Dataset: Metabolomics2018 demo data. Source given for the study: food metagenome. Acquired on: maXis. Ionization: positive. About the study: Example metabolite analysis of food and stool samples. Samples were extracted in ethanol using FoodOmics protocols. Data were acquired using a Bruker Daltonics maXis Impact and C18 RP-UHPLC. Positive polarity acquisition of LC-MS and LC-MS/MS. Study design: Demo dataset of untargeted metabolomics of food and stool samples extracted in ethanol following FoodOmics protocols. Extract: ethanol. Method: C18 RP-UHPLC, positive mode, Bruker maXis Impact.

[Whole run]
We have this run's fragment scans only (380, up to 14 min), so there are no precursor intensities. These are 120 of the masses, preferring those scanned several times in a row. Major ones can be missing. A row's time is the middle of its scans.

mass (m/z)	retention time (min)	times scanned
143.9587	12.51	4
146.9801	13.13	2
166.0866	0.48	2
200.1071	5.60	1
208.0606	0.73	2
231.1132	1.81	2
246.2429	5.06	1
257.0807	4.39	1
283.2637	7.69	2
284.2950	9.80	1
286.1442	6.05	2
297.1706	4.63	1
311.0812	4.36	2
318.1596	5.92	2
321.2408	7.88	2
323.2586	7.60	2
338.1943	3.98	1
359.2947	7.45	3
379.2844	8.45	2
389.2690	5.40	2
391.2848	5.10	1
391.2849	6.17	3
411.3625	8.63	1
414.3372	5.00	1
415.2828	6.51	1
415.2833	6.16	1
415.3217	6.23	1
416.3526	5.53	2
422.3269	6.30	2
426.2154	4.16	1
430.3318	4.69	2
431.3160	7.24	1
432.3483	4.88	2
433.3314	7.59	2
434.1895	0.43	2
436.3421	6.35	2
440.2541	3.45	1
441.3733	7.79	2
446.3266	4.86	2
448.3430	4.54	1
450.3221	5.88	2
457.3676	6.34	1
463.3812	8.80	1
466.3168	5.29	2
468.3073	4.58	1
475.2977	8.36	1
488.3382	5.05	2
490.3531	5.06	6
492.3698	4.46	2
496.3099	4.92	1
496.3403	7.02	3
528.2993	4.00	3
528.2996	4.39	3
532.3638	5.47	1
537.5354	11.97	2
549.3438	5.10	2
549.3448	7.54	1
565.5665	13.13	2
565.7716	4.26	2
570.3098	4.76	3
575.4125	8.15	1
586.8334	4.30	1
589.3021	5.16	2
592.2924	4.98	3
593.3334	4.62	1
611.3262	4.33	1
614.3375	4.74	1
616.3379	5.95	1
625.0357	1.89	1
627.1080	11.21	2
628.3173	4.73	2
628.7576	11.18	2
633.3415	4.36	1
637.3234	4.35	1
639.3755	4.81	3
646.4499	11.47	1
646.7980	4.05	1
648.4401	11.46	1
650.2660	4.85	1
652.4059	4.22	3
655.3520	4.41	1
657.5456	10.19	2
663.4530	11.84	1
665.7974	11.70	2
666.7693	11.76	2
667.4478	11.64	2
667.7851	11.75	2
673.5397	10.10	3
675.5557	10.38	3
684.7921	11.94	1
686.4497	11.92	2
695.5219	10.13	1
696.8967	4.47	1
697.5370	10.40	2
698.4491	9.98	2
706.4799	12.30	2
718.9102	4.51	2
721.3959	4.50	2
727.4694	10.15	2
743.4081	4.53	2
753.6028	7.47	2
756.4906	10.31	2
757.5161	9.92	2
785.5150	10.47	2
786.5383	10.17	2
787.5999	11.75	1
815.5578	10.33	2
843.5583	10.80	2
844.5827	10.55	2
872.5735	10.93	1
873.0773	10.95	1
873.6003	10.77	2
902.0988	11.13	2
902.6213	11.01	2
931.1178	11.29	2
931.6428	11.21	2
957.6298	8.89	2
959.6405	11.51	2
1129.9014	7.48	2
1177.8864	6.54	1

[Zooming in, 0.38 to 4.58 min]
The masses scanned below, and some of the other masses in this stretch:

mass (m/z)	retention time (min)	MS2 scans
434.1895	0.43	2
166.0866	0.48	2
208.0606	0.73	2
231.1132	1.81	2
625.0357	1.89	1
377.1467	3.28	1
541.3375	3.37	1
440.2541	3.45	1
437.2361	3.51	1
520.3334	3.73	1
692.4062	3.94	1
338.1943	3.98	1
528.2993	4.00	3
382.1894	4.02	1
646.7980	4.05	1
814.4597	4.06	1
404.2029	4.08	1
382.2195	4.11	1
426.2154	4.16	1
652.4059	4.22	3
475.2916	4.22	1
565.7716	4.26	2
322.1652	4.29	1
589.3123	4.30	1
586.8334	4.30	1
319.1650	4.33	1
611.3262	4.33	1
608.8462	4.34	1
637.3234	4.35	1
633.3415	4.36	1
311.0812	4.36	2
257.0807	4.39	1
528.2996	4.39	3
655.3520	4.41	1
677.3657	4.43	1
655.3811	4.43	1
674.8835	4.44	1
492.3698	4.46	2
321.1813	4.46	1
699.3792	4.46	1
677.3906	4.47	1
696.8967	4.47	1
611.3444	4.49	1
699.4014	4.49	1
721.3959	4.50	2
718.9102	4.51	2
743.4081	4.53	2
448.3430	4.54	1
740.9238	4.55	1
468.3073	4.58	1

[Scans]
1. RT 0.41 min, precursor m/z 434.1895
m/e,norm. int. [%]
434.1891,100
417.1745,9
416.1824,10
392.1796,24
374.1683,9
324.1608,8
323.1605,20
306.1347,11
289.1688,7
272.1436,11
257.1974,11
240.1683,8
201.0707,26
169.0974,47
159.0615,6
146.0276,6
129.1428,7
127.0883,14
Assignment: C17H32N5O4S2+; most likely C17H31N5O4S2 as [M+H]+. No structure assigned. Estimated probability 0.82.
Fragment ions:
- 146.0276 = C5H8NO2S+
- 169.0974 = C8H13N2O2+
- 257.1974 = C12H25N4O2+
- 272.1436 = C12H22N3O2S+
- 289.1688 = C12H25N4O2S+
- 324.1608 = C15H24N4O2S+•
- 374.1683 = C15H28N5O2S2+ (C2H4O2 lost)
- 392.1796 = C15H30N5O3S2+ (C2H2O lost)
- 434.1891 = precursor

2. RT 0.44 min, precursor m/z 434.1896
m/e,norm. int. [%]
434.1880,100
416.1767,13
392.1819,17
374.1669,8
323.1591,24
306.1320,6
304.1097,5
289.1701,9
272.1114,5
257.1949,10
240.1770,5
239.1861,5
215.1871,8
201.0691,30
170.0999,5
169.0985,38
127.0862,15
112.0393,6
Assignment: C17H32N5O4S2+; most likely C17H31N5O4S2 as [M+H]+. No structure assigned. Estimated probability 0.82.
Fragment ions:
- 112.0393 = C5H6NO2+
- 127.0862 = C6H11N2O+
- 201.0691 = C8H13N2O2S+
- 215.1871 = C10H23N4O+
- 239.1861 = C12H23N4O+
- 289.1701 = C12H25N4O2S+
- 434.1880 = precursor

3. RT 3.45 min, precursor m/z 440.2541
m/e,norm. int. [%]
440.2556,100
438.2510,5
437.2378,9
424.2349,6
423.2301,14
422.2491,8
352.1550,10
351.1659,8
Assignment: Best ion formula, uncertain: C25H34N3O4+.

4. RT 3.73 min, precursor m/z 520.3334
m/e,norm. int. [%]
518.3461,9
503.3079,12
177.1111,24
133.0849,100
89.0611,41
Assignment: Best ion formula, uncertain: C22H50NO12+. The call may need more than this one scan.

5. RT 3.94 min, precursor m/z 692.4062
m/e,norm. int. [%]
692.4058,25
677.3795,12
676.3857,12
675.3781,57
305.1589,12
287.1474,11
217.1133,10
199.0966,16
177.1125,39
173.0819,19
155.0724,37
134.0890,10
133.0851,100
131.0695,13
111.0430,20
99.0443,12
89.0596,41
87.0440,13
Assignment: Ion formula C30H62NO16+; adduct and structure open.

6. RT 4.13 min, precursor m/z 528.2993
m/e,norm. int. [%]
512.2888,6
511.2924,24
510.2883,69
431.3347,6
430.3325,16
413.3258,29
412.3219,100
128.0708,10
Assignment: C27H46NO7S+; most likely C27H45NO7S as [M+H]+. No structure assigned.

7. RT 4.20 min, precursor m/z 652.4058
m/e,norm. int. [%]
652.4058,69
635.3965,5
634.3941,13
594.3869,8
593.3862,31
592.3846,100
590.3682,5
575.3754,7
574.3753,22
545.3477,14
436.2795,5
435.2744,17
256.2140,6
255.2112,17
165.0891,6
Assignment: C35H58NO10+; most likely C35H57NO10 as [M+H]+. No structure assigned. Estimated probability 0.86.
Candidates for C35H57NO10 [M+H]+, with the chance of each:
- CC(=O)OC1CC(CO)CNC12OC1CC3C4CCC5CC(OC6OC(CO)C(O)C(O)C6O)CCC5(C)C4CCC3(C)C1C2C (in silico) 0.21
- none of these 0.79
Fragment ions:
- 255.2112 = C19H27+
- 435.2744 = C25H39O6+
- 545.3477 = C32H49O7+
- 574.3753 = C33H52NO7+ (C2H6O3 lost)
- 590.3682 = C33H52NO8+ (C2H6O2 lost)
- 592.3846 = C33H54NO8+ (C2H4O2 lost)
- 634.3941 = C35H56NO9+ (H2O lost)
- 652.4058 = precursor

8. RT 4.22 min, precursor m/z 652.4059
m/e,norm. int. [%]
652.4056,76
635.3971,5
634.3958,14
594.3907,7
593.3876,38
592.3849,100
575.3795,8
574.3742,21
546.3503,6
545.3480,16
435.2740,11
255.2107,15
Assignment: C35H58NO10+; most likely C35H57NO10 as [M+H]+. No structure assigned. Estimated probability 0.87.
Candidates for C35H57NO10 [M+H]+, with the chance of each:
- CC(=O)OC1CC(CO)CNC12OC1CC3C4CCC5CC(OC6OC(CO)C(O)C(O)C6O)CCC5(C)C4CCC3(C)C1C2C (in silico) 0.21
- none of these 0.79
Fragment ions:
- 255.2107 = C19H27+
- 435.2740 = C25H39O6+
- 545.3480 = C32H49O7+
- 574.3742 = C33H52NO7+ (C2H6O3 lost)
- 592.3849 = C33H54NO8+ (C2H4O2 lost)
- 634.3958 = C35H56NO9+ (H2O lost)
- 652.4056 = precursor

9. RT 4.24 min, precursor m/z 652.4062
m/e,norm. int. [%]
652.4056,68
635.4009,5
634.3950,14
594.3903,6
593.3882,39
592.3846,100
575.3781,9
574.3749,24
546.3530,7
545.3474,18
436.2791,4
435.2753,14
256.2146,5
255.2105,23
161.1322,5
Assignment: C35H58NO10+; most likely C35H57NO10 as [M+H]+. No structure assigned. Estimated probability 0.87.
Candidates for C35H57NO10 [M+H]+, with the chance of each:
- CC(=O)OC1CC(CO)CNC12OC1CC3C4CCC5CC(OC6OC(CO)C(O)C(O)C6O)CCC5(C)C4CCC3(C)C1C2C (in silico) 0.21
- none of these 0.79
Fragment ions:
- 161.1322 = C12H17+
- 255.2105 = C19H27+
- 435.2753 = C25H39O6+
- 545.3474 = C32H49O7+
- 574.3749 = C33H52NO7+ (C2H6O3 lost)
- 592.3846 = C33H54NO8+ (C2H4O2 lost)
- 634.3950 = C35H56NO9+ (H2O lost)
- 652.4056 = precursor

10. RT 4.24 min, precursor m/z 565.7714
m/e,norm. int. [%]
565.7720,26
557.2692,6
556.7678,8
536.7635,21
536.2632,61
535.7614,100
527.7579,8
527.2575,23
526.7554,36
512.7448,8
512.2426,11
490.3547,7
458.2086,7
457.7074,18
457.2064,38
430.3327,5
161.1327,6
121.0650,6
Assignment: Losses from the precursor: CH2O to 535.7614. Fragments with one fitting formula: 161.1327 C12H17+, 121.0650 C8H9O+. No confident formula. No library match.

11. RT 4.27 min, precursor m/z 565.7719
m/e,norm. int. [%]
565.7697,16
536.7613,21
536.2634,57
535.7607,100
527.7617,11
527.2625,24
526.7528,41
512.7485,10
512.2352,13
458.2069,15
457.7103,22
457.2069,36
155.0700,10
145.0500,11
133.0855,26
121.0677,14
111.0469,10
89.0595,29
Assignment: Losses from the precursor: CH2O to 535.7607. Fragments with one fitting formula: 145.0500 C6H9O4+, 89.0595 C4H9O2+. Often a marker: 89.0595 (polyethylene glycol unit); isomers are possible. No confident formula. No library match.

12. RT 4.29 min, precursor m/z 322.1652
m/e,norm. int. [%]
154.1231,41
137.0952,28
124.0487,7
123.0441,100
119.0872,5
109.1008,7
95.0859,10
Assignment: Fragments with one fitting formula: 154.1231 C9H16NO+, 123.0441 C7H7O2+, 109.1008 C8H13+, 95.0859 C7H11+. No confident formula. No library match.

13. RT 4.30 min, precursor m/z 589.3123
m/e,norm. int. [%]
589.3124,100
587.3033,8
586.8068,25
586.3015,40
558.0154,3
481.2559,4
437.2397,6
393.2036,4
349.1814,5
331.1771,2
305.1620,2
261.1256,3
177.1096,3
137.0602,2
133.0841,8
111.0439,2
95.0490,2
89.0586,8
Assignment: Fragments with one fitting formula: 137.0602 C8H9O2+, 111.0439 C6H7O2+, 95.0490 C6H7O+. No confident formula. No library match.

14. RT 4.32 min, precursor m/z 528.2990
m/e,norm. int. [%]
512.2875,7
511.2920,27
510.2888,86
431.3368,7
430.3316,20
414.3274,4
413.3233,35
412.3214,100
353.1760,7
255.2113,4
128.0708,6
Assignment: Ion formula C27H46NO7S+; adduct and structure open. A better scan would help confirm this.

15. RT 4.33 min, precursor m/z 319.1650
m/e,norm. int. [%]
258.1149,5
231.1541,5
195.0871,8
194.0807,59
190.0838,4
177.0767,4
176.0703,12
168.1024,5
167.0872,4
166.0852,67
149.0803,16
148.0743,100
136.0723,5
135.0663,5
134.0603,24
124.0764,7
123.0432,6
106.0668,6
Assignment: Fragments with one fitting formula: 168.1024 C9H14NO2+, 124.0764 C7H10NO+. No confident formula. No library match.

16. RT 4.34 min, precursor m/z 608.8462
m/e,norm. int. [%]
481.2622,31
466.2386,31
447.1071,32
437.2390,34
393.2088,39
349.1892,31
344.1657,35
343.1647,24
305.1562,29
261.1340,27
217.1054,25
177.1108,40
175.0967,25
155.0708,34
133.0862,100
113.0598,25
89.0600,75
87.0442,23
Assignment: Fragments with one fitting formula: 155.0708 C8H11O3+, 133.0862 C6H13O3+, 113.0598 C6H9O2+, 89.0600 C4H9O2+, 87.0442 C4H7O2+. Often a marker: 133.0862 (polyethylene glycol unit), 89.0600 (polyethylene glycol unit); isomers are possible. No confident formula. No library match.

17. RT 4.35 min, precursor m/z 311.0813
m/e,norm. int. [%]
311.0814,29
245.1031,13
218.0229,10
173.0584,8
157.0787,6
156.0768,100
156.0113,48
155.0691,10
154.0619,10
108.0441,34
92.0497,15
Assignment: Likely Sulfadimethoxine, COc1cc(NS(=O)(=O)c2ccc(N)cc2)nc(OC)n1 (C12H14N4O4S, [M+H]+). Estimated probability 0.79.
Candidates for C12H14N4O4S [M+H]+, with the chance of each:
- Sulfadimethoxine, COc1cc(NS(=O)(=O)c2ccc(N)cc2)nc(OC)n1 0.79
- sulphamoprine, COc1cc(OC)nc(NS(=O)(=O)c2ccc(N)cc2)n1 0.09
- Sulfadoxine, COc1ncnc(NS(=O)(=O)c2ccc(N)cc2)c1OC 0.05
- none of these 0.07
Fragment ions:
- 92.0497 = C6H6N+ (*c1ccc(N)cc1)
- 108.0441 = C6H6NO+
- 154.0619 = C6H8N3O2+ (*Nc1cc(OC)nc(OC)n1)
- 156.0113 = C6H6NO2S+ (*S(=O)(=O)c1ccc(N)cc1)
- 156.0768 = C6H10N3O2+ (*Nc1cc(OC)nc(OC)n1)
- 218.0229 = C6H8N3O4S+ (*S(=O)(=O)Nc1cc(OC)nc(OC)n1)
- 245.1031 = C12H13N4O2+ (H2O2S lost)
- 311.0814 = precursor

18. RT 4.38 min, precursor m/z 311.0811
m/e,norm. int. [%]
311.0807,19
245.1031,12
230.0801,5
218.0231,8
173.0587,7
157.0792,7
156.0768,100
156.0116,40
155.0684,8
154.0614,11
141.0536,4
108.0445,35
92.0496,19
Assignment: Likely Sulfadimethoxine, COc1cc(NS(=O)(=O)c2ccc(N)cc2)nc(OC)n1 (C12H14N4O4S, [M+H]+). Estimated probability 0.79.
Candidates for C12H14N4O4S [M+H]+, with the chance of each:
- Sulfadimethoxine, COc1cc(NS(=O)(=O)c2ccc(N)cc2)nc(OC)n1 0.79
- sulphamoprine, COc1cc(OC)nc(NS(=O)(=O)c2ccc(N)cc2)n1 0.09
- Sulfadoxine, COc1ncnc(NS(=O)(=O)c2ccc(N)cc2)c1OC 0.05
- none of these 0.07
Fragment ions:
- 92.0496 = C6H6N+ (*c1ccc(N)cc1)
- 108.0445 = C6H6NO+
- 154.0614 = C6H8N3O2+ (*Nc1cc(OC)nc(OC)n1)
- 156.0116 = C6H6NO2S+ (*S(=O)(=O)c1ccc(N)cc1)
- 156.0768 = C6H10N3O2+ (*Nc1cc(OC)nc(OC)n1)
- 218.0231 = C6H8N3O4S+ (*S(=O)(=O)Nc1cc(OC)nc(OC)n1)
- 245.1031 = C12H13N4O2+ (H2O2S lost)
- 311.0807 = precursor

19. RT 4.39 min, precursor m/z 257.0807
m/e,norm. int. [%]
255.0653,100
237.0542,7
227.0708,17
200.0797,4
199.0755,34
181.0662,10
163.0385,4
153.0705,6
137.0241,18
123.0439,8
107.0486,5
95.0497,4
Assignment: Likely Dihydrodaidzein, O=C1c2ccc(O)cc2OCC1c1ccc(O)cc1 (C15H12O4, [M+H]+).

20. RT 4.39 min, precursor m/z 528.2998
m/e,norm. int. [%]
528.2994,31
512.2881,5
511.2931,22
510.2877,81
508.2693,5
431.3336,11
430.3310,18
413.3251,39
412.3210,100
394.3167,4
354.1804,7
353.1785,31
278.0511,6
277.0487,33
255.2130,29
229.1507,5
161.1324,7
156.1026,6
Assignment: C27H46NO7S+; most likely C27H45NO7S as [M+H]+. No structure assigned.

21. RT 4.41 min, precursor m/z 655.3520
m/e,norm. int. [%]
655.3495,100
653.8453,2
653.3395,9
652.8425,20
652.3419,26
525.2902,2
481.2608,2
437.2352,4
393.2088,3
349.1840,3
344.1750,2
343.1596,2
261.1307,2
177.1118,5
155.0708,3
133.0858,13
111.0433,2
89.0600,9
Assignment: Fragments with one fitting formula: 155.0708 C8H11O3+, 133.0858 C6H13O3+, 89.0600 C4H9O2+. Often a marker: 133.0858 (polyethylene glycol unit), 89.0600 (polyethylene glycol unit); isomers are possible. No confident formula. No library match.

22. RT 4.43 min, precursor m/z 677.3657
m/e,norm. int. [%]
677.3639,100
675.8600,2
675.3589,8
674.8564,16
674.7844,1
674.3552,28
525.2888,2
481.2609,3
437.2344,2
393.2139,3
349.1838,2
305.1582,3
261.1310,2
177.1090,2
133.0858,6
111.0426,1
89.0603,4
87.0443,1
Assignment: Fragments with one fitting formula: 133.0858 C6H13O3+, 89.0603 C4H9O2+. Often a marker: 133.0858 (polyethylene glycol unit); isomers are possible. No confident formula. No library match.

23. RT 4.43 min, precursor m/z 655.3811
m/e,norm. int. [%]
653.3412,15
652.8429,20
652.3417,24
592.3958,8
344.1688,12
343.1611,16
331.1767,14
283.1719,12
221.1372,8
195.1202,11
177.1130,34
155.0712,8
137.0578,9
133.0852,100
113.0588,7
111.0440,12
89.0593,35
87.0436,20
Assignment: Fragments with one fitting formula: 111.0440 C6H7O2+, 89.0593 C4H9O2+, 87.0436 C4H7O2+. Often a marker: 89.0593 (polyethylene glycol unit); isomers are possible. No confident formula. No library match.

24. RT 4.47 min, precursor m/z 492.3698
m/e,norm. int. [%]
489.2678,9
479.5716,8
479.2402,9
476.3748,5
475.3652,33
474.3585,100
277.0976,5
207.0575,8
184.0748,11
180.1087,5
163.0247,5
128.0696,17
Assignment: Losses from the precursor: H2O to 474.3585. Tentative formulas, best first: C29H50NO5+ 0.83. The first would be C29H49NO5 as [M+H]+. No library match.

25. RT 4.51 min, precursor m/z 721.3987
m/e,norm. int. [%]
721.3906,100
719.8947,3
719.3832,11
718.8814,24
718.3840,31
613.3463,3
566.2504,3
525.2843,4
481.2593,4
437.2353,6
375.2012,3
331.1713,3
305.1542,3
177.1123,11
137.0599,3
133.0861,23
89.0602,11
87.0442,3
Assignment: Fragments with one fitting formula: 133.0861 C6H13O3+, 89.0602 C4H9O2+, 87.0442 C4H7O2+. Often a marker: 133.0861 (polyethylene glycol unit), 89.0602 (polyethylene glycol unit); isomers are possible. No confident formula. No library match.

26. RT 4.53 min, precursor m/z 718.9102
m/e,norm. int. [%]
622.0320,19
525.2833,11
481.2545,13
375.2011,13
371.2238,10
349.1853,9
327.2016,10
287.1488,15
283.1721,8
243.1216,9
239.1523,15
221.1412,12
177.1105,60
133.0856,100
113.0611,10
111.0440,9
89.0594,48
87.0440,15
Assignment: Fragments with one fitting formula: 111.0440 C6H7O2+, 89.0594 C4H9O2+, 87.0440 C4H7O2+. Often a marker: 89.0594 (polyethylene glycol unit); isomers are possible. No confident formula. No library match.

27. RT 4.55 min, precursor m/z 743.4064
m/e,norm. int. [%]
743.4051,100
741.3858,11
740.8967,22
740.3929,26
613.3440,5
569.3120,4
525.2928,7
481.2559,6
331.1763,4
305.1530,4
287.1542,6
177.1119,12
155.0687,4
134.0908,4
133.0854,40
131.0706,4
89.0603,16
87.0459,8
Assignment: Fragments with one fitting formula: 131.0706 C6H11O3+, 89.0603 C4H9O2+. Often a marker: 89.0603 (polyethylene glycol unit); isomers are possible. No confident formula. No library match.

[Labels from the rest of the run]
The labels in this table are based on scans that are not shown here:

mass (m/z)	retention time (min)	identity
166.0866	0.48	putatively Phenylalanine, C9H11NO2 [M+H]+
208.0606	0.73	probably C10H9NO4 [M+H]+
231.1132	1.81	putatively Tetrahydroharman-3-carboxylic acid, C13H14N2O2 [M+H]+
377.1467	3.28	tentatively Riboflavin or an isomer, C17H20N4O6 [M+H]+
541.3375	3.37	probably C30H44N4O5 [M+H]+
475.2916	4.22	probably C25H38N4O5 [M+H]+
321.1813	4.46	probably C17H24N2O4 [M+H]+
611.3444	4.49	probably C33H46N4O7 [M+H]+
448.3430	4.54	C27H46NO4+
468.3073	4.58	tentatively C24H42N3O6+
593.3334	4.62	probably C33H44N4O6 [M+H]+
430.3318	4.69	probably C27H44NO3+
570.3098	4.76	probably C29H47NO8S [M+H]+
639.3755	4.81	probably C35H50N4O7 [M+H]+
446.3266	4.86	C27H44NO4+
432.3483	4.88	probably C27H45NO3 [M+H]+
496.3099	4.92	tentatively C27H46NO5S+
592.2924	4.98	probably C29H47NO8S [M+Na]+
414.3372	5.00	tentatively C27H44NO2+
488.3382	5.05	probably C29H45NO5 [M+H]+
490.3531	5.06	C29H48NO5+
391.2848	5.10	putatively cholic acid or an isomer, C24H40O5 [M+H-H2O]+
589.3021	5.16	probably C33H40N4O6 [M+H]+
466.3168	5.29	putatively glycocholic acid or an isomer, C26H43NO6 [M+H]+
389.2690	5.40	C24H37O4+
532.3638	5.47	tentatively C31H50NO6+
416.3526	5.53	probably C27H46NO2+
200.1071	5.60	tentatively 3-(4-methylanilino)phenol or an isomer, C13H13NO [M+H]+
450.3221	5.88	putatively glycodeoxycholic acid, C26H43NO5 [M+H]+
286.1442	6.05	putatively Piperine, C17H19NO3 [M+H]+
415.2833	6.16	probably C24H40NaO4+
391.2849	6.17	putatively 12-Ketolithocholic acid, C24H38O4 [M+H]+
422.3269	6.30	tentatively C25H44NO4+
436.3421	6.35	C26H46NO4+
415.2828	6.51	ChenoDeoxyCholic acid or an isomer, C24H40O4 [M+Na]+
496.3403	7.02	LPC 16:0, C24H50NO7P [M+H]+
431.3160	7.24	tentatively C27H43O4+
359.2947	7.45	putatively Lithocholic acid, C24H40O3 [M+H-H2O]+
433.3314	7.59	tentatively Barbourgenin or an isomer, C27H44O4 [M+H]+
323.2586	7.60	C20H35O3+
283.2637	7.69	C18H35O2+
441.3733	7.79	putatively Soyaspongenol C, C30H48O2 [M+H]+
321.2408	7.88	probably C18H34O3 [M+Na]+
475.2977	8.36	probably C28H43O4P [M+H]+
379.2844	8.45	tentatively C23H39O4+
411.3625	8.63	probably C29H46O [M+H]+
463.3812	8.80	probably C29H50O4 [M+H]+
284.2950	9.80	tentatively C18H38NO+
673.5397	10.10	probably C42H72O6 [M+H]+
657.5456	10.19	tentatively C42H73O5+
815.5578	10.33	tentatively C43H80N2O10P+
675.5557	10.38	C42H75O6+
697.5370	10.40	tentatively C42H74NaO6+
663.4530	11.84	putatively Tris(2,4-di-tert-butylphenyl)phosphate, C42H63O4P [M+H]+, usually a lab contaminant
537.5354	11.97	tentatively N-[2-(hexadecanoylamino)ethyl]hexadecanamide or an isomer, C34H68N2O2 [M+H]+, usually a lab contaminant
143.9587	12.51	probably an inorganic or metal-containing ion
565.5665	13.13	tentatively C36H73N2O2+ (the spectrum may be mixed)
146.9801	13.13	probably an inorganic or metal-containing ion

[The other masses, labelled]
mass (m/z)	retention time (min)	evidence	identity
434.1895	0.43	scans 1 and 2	probably C17H31N5O4S2 [M+H]+
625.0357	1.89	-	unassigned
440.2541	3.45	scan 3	tentatively C25H34N3O4+
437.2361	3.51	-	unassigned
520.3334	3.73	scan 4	tentatively C22H50NO12+
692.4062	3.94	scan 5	probably C30H62NO16+
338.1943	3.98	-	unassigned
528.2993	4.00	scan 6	probably C27H45NO7S [M+H]+
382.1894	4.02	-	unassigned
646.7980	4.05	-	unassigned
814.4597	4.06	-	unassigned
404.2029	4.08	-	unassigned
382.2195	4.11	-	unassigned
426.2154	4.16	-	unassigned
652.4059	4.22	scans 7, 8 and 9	probably C35H57NO10 [M+H]+
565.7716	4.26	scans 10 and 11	unassigned
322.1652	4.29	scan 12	unassigned
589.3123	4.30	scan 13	unassigned
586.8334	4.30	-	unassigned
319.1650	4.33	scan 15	unassigned
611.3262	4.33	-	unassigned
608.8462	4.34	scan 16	unassigned
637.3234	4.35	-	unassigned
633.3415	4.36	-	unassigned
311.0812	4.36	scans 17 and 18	likely Sulfadimethoxine, C12H14N4O4S [M+H]+, often an added standard
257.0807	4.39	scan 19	likely Dihydrodaidzein, C15H12O4 [M+H]+
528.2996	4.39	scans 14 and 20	probably C27H45NO7S [M+H]+
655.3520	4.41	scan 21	unassigned
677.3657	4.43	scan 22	unassigned
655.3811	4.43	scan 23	unassigned
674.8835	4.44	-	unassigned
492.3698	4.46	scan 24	unassigned
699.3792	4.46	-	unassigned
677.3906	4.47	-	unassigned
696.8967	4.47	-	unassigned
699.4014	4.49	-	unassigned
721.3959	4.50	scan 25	unassigned
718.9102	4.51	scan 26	unassigned
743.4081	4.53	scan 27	unassigned
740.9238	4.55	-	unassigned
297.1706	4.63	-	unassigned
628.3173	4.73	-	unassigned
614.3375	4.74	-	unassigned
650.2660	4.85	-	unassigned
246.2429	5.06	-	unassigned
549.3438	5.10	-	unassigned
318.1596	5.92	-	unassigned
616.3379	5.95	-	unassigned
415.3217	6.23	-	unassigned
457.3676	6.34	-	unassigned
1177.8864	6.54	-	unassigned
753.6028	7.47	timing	probably [2M+H]+ of the molecule that gives 359.2947 (putatively Lithocholic acid)
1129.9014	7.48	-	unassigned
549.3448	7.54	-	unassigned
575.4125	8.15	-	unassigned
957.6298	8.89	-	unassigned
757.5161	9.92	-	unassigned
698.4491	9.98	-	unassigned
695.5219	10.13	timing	probably [M+Na]+ of the molecule that gives 673.5397 (C42H72O6)
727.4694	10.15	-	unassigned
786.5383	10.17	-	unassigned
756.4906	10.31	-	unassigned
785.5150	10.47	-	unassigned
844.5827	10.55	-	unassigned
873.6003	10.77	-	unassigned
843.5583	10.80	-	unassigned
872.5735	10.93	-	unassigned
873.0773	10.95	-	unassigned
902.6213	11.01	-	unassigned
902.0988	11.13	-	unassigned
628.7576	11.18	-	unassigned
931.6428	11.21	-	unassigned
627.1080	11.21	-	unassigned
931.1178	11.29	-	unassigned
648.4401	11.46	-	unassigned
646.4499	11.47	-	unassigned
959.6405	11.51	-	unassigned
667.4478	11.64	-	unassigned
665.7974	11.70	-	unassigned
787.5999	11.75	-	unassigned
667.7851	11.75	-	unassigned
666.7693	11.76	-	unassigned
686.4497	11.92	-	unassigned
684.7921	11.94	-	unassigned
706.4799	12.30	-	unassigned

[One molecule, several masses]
- At 7.45 min, 2 masses probably come from one molecule, putatively Lithocholic acid (C24H40O3): 359.2947 [M+H-H2O]+ and 753.6028 [2M+H]+.
- At 10.10 min, 2 masses probably come from one molecule, C42H72O6: 673.5397 [M+H]+ and 695.5219 [M+Na]+.